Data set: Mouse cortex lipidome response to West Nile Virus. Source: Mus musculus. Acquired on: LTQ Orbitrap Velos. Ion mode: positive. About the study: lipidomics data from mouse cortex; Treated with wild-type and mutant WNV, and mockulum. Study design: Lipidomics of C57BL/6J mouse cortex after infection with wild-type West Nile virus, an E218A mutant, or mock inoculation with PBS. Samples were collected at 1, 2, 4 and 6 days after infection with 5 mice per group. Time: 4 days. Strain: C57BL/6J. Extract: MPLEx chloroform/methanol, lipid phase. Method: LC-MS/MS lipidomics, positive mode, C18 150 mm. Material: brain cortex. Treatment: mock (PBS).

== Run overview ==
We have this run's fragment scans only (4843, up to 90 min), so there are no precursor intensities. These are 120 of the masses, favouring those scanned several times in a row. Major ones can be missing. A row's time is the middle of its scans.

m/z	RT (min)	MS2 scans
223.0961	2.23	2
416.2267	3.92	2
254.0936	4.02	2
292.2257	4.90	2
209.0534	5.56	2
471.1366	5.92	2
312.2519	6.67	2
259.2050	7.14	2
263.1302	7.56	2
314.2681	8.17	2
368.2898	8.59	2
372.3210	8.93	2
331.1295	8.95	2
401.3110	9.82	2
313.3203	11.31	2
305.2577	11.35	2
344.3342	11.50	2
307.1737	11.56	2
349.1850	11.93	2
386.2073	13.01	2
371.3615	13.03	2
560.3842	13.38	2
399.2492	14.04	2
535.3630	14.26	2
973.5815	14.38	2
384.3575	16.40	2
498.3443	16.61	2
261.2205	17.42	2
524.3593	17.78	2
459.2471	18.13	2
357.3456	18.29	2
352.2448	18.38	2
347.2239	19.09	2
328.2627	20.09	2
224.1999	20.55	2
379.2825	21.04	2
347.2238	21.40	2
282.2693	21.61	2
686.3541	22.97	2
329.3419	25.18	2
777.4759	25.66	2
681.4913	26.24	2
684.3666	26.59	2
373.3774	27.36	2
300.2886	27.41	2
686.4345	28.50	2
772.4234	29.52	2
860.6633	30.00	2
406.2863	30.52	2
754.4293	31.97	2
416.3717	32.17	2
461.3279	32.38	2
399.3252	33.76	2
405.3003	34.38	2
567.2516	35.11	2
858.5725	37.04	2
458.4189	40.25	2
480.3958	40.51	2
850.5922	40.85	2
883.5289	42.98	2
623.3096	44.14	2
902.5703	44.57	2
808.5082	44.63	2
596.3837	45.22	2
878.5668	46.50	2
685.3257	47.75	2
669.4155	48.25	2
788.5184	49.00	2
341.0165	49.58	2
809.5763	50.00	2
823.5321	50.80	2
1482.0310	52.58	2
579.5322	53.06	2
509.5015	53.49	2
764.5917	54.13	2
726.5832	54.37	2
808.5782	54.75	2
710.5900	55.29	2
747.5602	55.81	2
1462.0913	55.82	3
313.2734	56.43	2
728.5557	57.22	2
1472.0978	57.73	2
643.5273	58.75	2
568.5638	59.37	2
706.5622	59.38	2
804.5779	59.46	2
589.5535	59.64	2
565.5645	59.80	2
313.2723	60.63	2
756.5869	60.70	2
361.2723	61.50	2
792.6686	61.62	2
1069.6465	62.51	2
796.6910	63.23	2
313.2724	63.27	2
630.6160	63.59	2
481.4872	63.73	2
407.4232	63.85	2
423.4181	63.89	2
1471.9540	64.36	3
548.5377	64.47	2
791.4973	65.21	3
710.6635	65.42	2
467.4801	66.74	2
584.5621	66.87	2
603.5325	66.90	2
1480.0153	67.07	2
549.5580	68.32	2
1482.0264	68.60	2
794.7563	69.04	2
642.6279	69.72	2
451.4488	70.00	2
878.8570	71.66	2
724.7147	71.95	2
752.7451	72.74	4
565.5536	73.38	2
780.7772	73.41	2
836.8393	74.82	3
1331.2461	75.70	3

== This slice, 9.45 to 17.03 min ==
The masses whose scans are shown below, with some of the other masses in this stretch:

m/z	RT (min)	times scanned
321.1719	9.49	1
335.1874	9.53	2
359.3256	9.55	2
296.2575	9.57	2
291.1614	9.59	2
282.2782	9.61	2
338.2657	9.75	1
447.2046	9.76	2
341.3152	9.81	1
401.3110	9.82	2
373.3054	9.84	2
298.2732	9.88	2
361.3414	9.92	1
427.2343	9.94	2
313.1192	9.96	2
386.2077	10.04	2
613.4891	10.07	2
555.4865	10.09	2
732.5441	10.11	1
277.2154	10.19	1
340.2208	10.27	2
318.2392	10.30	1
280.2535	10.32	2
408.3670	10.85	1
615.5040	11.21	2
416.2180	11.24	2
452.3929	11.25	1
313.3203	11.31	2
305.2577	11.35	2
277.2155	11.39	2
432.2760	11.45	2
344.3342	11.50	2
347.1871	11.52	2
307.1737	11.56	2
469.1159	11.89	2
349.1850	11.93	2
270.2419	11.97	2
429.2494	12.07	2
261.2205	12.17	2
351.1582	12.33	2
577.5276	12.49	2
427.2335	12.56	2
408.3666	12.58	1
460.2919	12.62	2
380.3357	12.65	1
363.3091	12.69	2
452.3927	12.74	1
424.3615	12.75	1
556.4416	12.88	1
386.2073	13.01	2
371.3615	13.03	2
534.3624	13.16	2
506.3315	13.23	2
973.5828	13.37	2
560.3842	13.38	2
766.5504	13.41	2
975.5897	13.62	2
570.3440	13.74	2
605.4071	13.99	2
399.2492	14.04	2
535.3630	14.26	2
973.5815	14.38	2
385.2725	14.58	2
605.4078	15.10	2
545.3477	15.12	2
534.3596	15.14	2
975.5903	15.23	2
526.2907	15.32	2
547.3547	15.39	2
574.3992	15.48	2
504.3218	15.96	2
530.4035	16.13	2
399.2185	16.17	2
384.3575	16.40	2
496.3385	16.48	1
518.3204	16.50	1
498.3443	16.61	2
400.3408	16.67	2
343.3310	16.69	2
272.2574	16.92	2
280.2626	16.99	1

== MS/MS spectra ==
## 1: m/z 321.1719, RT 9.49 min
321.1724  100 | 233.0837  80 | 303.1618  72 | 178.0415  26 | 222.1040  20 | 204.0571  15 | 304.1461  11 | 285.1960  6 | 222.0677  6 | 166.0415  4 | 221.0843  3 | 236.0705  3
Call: Ion C18H26ClN2O+, likely [M+H]+ of C18H25ClN2O; structure open. Confidence 0.89.
Peaks:
166.0415 = C9H9ClN+
178.0415 = C10H9ClN+
204.0571 = C12H11ClN+
221.0843 = C12H14ClN2+
222.0677 = C12H13ClNO+ (C6H13N lost)
222.1040 = C13H17ClN+ (C5H9NO lost)
233.0837 = C13H14ClN2+ (C5H12O lost)
285.1960 = C18H25N2O+ (HCl lost)
303.1618 = C18H24ClN2+ (H2O lost)
304.1461 = C18H23ClNO+ (NH3 lost)
321.1724 = C18H26ClN2O+ (precursor)

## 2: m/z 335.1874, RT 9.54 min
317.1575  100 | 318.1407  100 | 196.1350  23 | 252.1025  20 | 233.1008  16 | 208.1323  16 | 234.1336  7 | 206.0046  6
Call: Composition C19H28ClN2O+; not identified further. This scan alone may not settle the call. Much of the strong signal is not assigned to this ion.

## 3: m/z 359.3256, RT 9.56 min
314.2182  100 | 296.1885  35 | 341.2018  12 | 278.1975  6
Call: Best ion formula, uncertain: C20H43N2O3+. This scan alone may not settle the call. Much of the strong signal is not assigned to this ion.

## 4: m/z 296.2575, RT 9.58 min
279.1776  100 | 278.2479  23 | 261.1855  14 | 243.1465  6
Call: Best ion formula, uncertain: C18H34NO2+. This ion alone may not settle the call. Much of the strong signal is not assigned to this ion.

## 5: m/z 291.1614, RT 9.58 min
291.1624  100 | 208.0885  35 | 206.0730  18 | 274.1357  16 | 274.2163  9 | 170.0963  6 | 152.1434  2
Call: Composition C17H24ClN2+; not identified further. Confidence 0.90.
Peaks:
152.1434 = C10H18N+
170.0963 = C12H12N+
206.0730 = C12H13ClN+ (C5H11N lost)
208.0885 = C12H15ClN+ (C5H9N lost)
274.1357 = C17H21ClN+ (NH3 lost)
291.1624 = C17H24ClN2+ (precursor)

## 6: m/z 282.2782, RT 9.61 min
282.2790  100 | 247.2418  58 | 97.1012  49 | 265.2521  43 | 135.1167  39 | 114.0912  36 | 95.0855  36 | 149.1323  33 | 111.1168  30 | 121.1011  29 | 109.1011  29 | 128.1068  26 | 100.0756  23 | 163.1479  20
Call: A weak lead: FA 18:1 amide, C18H35NO, [M+H]+. Confidence 0.53.
Peaks:
95.0855 = C7H11+
97.1012 = C7H13+
100.0756 = C5H10NO+
109.1011 = C8H13+
111.1168 = C8H15+
114.0912 = C6H12NO+
121.1011 = C9H13+
128.1068 = C7H14NO+
135.1167 = C10H15+
149.1323 = C11H17+
247.2418 = C18H31+ (H2O + NH3 lost)
265.2521 = C18H33O+ (NH3 lost)
282.2790 = C18H36NO+ (precursor)

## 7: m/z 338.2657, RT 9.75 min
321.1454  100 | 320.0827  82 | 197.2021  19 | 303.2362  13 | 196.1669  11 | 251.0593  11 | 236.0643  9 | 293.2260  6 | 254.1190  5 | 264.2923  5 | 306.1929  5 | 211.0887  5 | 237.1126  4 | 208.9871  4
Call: Best ion formula, uncertain: C18H37NNaO3+. This ion alone may not settle the call.

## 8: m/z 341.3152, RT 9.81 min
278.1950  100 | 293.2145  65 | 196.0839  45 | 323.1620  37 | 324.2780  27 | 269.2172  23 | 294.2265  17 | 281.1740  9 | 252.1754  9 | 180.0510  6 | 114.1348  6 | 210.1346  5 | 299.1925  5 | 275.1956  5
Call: Best ion formula, uncertain: C20H41N2O2+. This scan alone may not settle the call. Much of the strong signal is not assigned to this ion.

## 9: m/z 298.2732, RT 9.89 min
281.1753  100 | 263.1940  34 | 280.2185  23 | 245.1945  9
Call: Best ion formula, uncertain: C18H36NO2+. This scan alone may not settle the call. Much of the strong signal is not assigned to this ion.

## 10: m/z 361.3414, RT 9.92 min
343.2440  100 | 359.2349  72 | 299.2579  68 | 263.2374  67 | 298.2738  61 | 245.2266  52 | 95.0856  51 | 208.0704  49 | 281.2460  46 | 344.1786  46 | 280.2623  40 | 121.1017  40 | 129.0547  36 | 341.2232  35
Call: Small ions: 129.0547 C6H9O3+, 121.1017 C9H13+, 95.0856 C7H11+.

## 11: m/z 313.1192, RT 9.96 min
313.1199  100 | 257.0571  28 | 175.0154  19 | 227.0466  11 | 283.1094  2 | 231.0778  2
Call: Neutral losses: C4H8 to 257.0571. Tentative formulas, best first: C15H22O5P+, score 0.47.

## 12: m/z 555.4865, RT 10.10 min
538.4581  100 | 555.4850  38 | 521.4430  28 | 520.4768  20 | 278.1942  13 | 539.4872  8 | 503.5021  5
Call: Best ion formula, uncertain: C36H63N2O2+. This scan alone may not settle the call.

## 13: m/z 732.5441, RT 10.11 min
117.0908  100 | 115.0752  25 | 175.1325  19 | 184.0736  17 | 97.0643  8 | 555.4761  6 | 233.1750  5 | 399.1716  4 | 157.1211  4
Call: [M+NH4]+ of C36H74O13, probably PPG (12), CC(O)COC(C)COC(C)COC(C)COC(C)COC(C)COC(C)COC(C)COC(C)COC(C)COC(C)COC(C)CO. Confidence 0.85.
Possible structures for C36H74O13 [M+NH4]+ (probability):
PPG (12), CC(O)COC(C)COC(C)COC(C)COC(C)COC(C)COC(C)COC(C)COC(C)COC(C)COC(C)COC(C)CO: 85%
none of these: 15%
Peaks:
97.0643 = C6H9O+
115.0752 = C6H11O2+
117.0908 = C6H13O2+
175.1325 = C9H19O3+
233.1750 = C12H25O4+

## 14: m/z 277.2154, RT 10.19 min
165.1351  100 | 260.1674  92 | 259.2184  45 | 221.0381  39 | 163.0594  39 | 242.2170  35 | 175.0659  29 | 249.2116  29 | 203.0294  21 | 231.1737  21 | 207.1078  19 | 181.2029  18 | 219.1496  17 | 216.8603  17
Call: Neutral losses: C2H6O to 231.1737.

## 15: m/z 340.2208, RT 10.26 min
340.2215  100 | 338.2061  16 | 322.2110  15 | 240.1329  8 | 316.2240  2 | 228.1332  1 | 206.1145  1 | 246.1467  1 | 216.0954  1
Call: Neutral losses: H2O to 322.2110. Tentative formulas, best first: C17H30N3O4+, score 0.80. The first would be C17H29N3O4 as [M+H]+. If C17H30N3O4+: fragment formulas: 322.2110 C17H28N3O3+, 240.1329 C11H18N3O3+, 228.1332 C10H18N3O3+.

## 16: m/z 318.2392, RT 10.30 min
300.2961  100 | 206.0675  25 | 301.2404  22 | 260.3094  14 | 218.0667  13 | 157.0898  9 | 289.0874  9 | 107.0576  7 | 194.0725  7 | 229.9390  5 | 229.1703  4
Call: Composition C18H33NNaO2+; not identified further. This ion alone may not settle the call.

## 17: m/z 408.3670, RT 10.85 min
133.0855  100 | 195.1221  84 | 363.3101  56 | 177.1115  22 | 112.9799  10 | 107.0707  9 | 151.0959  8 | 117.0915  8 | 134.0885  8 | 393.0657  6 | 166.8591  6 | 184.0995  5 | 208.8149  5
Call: Tentatively 2-[2-[2-(2-tetradecoxyethoxy)ethoxy]ethoxy]ethanol, CCCCCCCCCCCCCCOCCOCCOCCOCCO or a related isomer (C22H46O5, [M+NH4]+). Confidence 0.52.
Possible structures for C22H46O5 [M+NH4]+ (probability):
2-[2-[2-(2-tetradecoxyethoxy)ethoxy]ethoxy]ethanol, CCCCCCCCCCCCCCOCCOCCOCCOCCO: 27%
CCCCCCCCCCC(C)CCOCCOCCOCCOCCO (in silico): 3%
none of these: 70%
Peaks:
107.0707 = C4H11O3+
117.0915 = C6H13O2+
151.0959 = C6H15O4+
195.1221 = C8H19O5+
363.3101 = C20H43O5+ (C2H7N lost)

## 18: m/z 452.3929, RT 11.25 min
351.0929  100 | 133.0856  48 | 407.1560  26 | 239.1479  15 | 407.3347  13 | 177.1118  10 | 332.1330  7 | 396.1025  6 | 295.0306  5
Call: Best ion formula, uncertain: C24H54NO6+. Much of the strong signal is not assigned to this ion.

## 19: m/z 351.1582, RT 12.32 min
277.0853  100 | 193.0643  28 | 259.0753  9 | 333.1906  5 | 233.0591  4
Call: The ion is best explained as C22H23O4+.
Peaks:
193.0643 = C14H9O+
233.0591 = C16H9O2+
277.0853 = C18H13O3+ (C4H10O lost)

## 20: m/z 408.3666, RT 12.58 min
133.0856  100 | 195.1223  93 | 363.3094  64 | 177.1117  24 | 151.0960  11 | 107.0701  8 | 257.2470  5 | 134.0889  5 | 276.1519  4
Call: Tentatively 2-[2-[2-(2-tetradecoxyethoxy)ethoxy]ethoxy]ethanol, CCCCCCCCCCCCCCOCCOCCOCCOCCO or a related isomer (C22H46O5, [M+NH4]+). Confidence 0.52.
Possible structures for C22H46O5 [M+NH4]+ (probability):
2-[2-[2-(2-tetradecoxyethoxy)ethoxy]ethoxy]ethanol, CCCCCCCCCCCCCCOCCOCCOCCOCCO: 28%
CCCCCCCCCCC(C)CCOCCOCCOCCOCCO (in silico): 3%
none of these: 69%
Peaks:
107.0701 = C4H11O3+
151.0960 = C6H15O4+
195.1223 = C8H19O5+
363.3094 = C20H43O5+ (C2H7N lost)

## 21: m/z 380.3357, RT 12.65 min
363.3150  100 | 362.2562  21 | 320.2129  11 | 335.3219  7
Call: Best ion formula, uncertain: C20H46NO5+. This ion alone may not settle the call. Much of the strong signal is not assigned to this ion.

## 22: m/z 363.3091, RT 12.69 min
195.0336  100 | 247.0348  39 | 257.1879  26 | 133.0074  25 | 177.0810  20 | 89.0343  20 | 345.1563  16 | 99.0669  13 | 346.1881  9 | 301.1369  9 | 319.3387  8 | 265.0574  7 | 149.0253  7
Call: Composition C20H43O5+; not identified further. This scan alone may not settle the call. Much of the strong signal is not assigned to this ion.

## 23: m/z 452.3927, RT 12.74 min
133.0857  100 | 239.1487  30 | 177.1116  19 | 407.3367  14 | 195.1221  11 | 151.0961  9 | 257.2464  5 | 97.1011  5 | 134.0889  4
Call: Tentatively CCCCCCCCCCCCCCOCCOCCOCCOCCOCCO or a related isomer (C24H50O6, [M+NH4]+). Confidence 0.55. Class: Organooxygen compounds.
Peaks:
97.1011 = C7H13+
151.0961 = C6H15O4+
195.1221 = C8H19O5+
239.1487 = C10H23O6+
407.3367 = C22H47O6+ (C2H7N lost)

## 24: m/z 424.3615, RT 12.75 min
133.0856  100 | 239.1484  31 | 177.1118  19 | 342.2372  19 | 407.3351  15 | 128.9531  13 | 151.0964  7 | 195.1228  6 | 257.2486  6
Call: Likely Laureth-5, CCCCCCCCCCCCOCCOCCOCCOCCOCCO or a close isomer (C22H46O6, [M+NH4]+). Confidence 0.78. Class: Organooxygen compounds.
Peaks:
151.0964 = C6H15O4+
195.1228 = C8H19O5+
239.1484 = C10H23O6+
407.3351 = C22H47O6+ (NH3 lost)

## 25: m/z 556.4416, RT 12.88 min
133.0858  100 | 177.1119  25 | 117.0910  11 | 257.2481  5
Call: Likely Octaethylene glycol monododecyl ether, CCCCCCCCCCCCOCCOCCOCCOCCOCCOCCOCCOCCO or a close isomer (C28H58O9, [M+NH4]+). Confidence 0.70.
Peaks:
117.0910 = C6H13O2+
133.0858 = C6H13O3+
177.1119 = C8H17O4+
257.2481 = C16H33O2+

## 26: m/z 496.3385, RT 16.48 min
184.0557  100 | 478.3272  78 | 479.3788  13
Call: Composition C24H51NO7P+; not identified further. This ion alone may not settle the call. Much of the strong signal is not assigned to this ion.

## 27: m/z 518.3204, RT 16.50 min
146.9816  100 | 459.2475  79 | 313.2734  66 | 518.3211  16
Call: A weak lead: LPC 16:0, C24H50NO7P, [M+Na]+. Confidence 0.64.
Peaks:
146.9816 = C2H5NaO4P+
313.2734 = C19H37O3+
459.2475 = C21H41NaO7P+ (C3H9N lost)
518.3211 = C24H50NNaO7P+ (precursor)

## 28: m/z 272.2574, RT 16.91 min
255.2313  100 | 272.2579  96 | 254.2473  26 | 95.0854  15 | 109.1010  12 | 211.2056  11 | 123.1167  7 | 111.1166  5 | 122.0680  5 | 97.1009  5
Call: C16H33NO2, [M+H]+: Myristoyl Ethanolamide or an isomer (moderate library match). CCCCCCCCCCCCCC(=O)NCCO Chain, branch and double-bond positions are not determined.
Peaks:
95.0854 = C7H11+
97.1009 = C7H13+
109.1010 = C8H13+
111.1166 = C8H15+
123.1167 = C9H15+
211.2056 = C14H27O+ (C2H7NO lost)
254.2473 = C16H32NO+ (H2O lost)
255.2313 = C16H31O2+ (NH3 lost)
272.2579 = C16H34NO2+ (precursor)

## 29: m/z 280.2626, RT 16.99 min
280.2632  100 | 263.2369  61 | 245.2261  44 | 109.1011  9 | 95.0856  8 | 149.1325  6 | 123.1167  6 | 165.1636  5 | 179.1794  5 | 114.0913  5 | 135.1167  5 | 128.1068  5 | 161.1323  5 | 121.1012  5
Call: Composition C18H34NO+; not identified further. Confidence 1.00.
Peaks:
95.0856 = C7H11+
109.1011 = C8H13+
114.0913 = C6H12NO+
121.1012 = C9H13+
123.1167 = C9H15+
128.1068 = C7H14NO+
135.1167 = C10H15+
149.1325 = C11H17+
165.1636 = C12H21+
179.1794 = C13H23+
245.2261 = C18H29+ (H2O + NH3 lost)
263.2369 = C18H31O+ (NH3 lost)
280.2632 = C18H34NO+ (precursor)

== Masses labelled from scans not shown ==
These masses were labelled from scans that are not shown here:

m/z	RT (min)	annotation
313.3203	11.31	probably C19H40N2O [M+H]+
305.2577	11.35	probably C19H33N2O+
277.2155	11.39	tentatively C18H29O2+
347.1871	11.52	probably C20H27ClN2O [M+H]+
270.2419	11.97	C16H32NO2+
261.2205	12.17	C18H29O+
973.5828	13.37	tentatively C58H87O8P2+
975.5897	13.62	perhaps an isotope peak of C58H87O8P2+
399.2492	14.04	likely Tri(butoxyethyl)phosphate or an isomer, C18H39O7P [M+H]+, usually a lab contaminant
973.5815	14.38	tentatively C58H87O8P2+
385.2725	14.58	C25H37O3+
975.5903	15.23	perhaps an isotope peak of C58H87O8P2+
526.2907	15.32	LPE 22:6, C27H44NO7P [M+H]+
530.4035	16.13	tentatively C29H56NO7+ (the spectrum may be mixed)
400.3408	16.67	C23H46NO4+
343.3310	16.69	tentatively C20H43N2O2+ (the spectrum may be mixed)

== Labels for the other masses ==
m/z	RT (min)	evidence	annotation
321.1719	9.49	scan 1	probably C18H25ClN2O [M+H]+
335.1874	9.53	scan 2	probably C19H28ClN2O+ (the spectrum may be mixed)
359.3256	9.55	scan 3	tentatively C20H43N2O3+ (the spectrum may be mixed)
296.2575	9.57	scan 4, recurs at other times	tentatively C18H34NO2+ (the spectrum may be mixed) (perhaps background, or a peak's tail)
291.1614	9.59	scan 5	C17H24ClN2+
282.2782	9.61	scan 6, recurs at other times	tentatively FA 18:1 amide, C18H35NO [M+H]+, usually a lab contaminant (perhaps background, or a peak's tail)
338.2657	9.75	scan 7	tentatively C18H37NNaO3+
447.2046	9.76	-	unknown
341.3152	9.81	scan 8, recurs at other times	tentatively C20H41N2O2+ (the spectrum may be mixed) (perhaps background, or a peak's tail)
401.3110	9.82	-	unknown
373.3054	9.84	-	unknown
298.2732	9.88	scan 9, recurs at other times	tentatively C18H36NO2+ (the spectrum may be mixed) (perhaps background, or a peak's tail)
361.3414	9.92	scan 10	unknown
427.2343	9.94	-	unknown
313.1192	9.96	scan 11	unknown
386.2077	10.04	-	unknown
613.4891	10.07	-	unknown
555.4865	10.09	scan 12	tentatively C36H63N2O2+
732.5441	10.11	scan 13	likely PPG (12), C36H74O13 [M+NH4]+, usually a lab contaminant
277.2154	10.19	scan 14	unknown
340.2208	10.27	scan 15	unknown
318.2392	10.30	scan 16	probably C18H33NNaO2+
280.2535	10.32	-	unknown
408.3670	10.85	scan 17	tentatively 2-[2-[2-(2-tetradecoxyethoxy)ethoxy]ethoxy]ethanol or an isomer, C22H46O5 [M+NH4]+, usually a lab contaminant
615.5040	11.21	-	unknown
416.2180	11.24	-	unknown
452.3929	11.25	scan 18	tentatively C24H54NO6+ (the spectrum may be mixed)
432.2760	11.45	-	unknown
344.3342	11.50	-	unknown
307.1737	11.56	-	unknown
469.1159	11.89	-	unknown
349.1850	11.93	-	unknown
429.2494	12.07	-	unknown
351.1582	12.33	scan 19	C22H23O4+
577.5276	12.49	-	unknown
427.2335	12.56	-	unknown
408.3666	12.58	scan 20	tentatively 2-[2-[2-(2-tetradecoxyethoxy)ethoxy]ethoxy]ethanol or an isomer, C22H46O5 [M+NH4]+, usually a lab contaminant
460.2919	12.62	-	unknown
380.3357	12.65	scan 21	tentatively C20H46NO5+ (the spectrum may be mixed)
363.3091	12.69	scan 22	probably C20H43O5+ (the spectrum may be mixed)
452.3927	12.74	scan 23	tentatively CCCCCCCCCCCCCCOCCOCCOCCOCCOCCO or an isomer, C24H50O6 [M+NH4]+, usually a lab contaminant
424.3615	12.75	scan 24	likely Laureth-5 or an isomer, C22H46O6 [M+NH4]+, usually a lab contaminant
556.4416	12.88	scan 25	likely Octaethylene glycol monododecyl ether or an isomer, C28H58O9 [M+NH4]+, usually a lab contaminant
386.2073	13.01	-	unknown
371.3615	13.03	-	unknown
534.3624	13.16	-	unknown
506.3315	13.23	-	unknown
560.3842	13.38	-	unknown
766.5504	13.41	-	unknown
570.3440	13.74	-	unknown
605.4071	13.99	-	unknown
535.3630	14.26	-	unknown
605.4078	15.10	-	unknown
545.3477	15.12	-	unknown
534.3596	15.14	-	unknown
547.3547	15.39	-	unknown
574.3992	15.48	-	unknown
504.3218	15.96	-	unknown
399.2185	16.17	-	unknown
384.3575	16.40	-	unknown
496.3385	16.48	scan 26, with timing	probably [M+H]+ of the molecule that gives 518.3204 (tentatively LPC 16:0)
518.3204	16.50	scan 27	tentatively LPC 16:0, C24H50NO7P [M+Na]+
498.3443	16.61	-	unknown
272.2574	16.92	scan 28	tentatively Myristoyl Ethanolamide or an isomer, C16H33NO2 [M+H]+
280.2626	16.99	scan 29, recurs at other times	C18H34NO+ (perhaps background, or a peak's tail)

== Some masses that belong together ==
- At 16.50 min, 2 masses probably come from one molecule, tentatively LPC 16:0 (C24H50NO7P): 518.3204 [M+Na]+ and 496.3385 [M+H]+.